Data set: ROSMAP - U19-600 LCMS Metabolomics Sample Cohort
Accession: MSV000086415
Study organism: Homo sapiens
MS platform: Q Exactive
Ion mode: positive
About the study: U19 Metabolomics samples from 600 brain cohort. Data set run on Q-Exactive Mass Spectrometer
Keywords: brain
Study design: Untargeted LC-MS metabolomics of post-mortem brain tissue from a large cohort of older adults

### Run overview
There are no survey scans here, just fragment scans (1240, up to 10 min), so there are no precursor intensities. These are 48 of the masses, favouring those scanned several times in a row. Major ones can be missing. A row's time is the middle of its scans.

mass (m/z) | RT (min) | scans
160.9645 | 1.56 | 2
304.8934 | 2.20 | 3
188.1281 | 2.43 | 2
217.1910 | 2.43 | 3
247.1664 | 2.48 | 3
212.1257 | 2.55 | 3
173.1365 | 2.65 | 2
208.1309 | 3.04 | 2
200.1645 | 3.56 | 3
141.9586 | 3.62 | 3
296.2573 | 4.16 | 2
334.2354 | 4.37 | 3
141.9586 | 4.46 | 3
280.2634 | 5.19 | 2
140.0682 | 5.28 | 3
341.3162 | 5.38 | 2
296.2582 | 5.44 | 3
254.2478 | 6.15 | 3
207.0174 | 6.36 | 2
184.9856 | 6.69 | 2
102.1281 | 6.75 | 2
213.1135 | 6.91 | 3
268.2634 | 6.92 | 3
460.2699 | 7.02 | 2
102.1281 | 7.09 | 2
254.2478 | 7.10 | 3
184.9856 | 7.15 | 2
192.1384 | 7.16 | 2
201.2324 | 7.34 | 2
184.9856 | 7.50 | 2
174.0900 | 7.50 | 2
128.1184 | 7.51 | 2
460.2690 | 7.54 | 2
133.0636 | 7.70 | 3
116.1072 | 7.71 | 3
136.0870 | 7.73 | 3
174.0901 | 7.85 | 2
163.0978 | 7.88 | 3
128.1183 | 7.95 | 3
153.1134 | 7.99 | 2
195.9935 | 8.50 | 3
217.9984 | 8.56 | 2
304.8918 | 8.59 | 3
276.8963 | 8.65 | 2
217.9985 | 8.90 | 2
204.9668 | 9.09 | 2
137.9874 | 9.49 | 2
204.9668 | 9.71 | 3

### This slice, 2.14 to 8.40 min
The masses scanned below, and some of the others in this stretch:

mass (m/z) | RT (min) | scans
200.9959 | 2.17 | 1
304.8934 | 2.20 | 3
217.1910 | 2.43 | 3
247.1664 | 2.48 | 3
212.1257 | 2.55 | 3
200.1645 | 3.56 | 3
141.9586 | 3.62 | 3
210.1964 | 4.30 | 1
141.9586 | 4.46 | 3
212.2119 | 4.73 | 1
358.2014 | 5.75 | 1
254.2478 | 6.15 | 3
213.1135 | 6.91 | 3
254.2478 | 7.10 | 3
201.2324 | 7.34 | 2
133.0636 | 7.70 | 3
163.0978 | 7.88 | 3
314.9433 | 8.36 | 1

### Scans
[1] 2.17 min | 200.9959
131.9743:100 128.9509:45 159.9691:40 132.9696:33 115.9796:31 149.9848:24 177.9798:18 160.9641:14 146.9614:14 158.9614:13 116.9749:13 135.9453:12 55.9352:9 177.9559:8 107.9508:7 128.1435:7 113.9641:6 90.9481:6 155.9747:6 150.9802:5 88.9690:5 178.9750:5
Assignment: Reads as inorganic or metal-containing ion. (p = 0.80)

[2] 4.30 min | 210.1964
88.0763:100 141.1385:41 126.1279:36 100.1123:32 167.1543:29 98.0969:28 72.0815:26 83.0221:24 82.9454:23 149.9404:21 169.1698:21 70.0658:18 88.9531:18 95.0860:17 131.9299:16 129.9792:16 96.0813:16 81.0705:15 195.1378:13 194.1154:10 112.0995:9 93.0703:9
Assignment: No confident match or formula.

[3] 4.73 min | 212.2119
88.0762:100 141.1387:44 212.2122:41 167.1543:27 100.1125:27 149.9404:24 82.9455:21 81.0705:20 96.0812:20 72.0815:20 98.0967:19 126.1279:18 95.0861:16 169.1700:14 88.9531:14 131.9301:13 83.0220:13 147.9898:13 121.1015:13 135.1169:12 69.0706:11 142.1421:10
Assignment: Ion C12H26N3+, likely [M+H]+ of C12H25N3; structure open. This scan alone may not settle the call. (p = 0.82).
Peak assignments:
- 69.0706 C5H9+
- 72.0815 C4H10N+
- 81.0705 C6H9+
- 95.0861 C7H11+
- 96.0812 C6H10N+
- 98.0967 C6H12N+
- 100.1125 C6H14N+
- 126.1279 C8H16N+ (C4H10N2 lost)
- 141.1387 C8H17N2+ (C4H9N lost)
- 167.1543 C10H19N2+ (C2H7N lost)
- 169.1700 C10H21N2+ (C2H5N lost)
- 212.2122 C12H26N3+ (precursor)

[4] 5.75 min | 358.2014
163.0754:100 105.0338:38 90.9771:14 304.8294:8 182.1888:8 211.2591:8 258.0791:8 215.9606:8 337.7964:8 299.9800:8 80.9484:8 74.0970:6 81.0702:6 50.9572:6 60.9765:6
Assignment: Ion formula probably C21H28NO4+. This scan alone may not settle the call. (p = 0.73).
Peak assignments:
- 81.0702 C6H9+
- 105.0338 C7H5O+
- 163.0754 C10H11O2+

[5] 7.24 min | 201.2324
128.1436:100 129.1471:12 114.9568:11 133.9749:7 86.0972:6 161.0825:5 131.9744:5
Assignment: Ion C12H29N2+, likely [M+H]+ of C12H28N2; structure open. (p = 0.85).
Peak assignments:
- 86.0972 C5H12N+
- 128.1436 C8H18N+ (C4H11N lost)
Candidates for C12H28N2 [M+H]+, with the chance of each:
- 0.18 N,N,N',N'-tetraethylbutane-1,4-diamine, CCN(CC)CCCCN(CC)CC
- 0.82 other

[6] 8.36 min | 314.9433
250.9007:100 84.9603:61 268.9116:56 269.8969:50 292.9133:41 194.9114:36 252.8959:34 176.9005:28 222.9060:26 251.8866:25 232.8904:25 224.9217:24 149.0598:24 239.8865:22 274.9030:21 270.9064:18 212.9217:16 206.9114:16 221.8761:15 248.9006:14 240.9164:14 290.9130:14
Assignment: Reads as inorganic or metal-containing ion. (p = 0.80)

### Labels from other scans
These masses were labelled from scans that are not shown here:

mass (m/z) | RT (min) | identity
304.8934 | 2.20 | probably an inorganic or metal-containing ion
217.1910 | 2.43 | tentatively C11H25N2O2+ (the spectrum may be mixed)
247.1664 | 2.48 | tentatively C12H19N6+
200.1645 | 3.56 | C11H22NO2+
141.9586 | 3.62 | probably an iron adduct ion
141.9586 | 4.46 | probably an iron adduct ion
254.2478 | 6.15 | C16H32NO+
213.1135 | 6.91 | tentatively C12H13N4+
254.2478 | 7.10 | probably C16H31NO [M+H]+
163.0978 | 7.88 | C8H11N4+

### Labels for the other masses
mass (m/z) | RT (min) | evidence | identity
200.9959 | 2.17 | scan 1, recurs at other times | probably an inorganic or metal-containing ion (perhaps background, or a peak's tail)
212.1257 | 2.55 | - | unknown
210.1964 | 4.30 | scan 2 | unknown
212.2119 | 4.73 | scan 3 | probably C12H25N3 [M+H]+
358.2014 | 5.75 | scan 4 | tentatively C21H28NO4+
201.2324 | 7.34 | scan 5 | probably C12H28N2 [M+H]+
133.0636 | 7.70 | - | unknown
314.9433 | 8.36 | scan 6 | probably an inorganic or metal-containing ion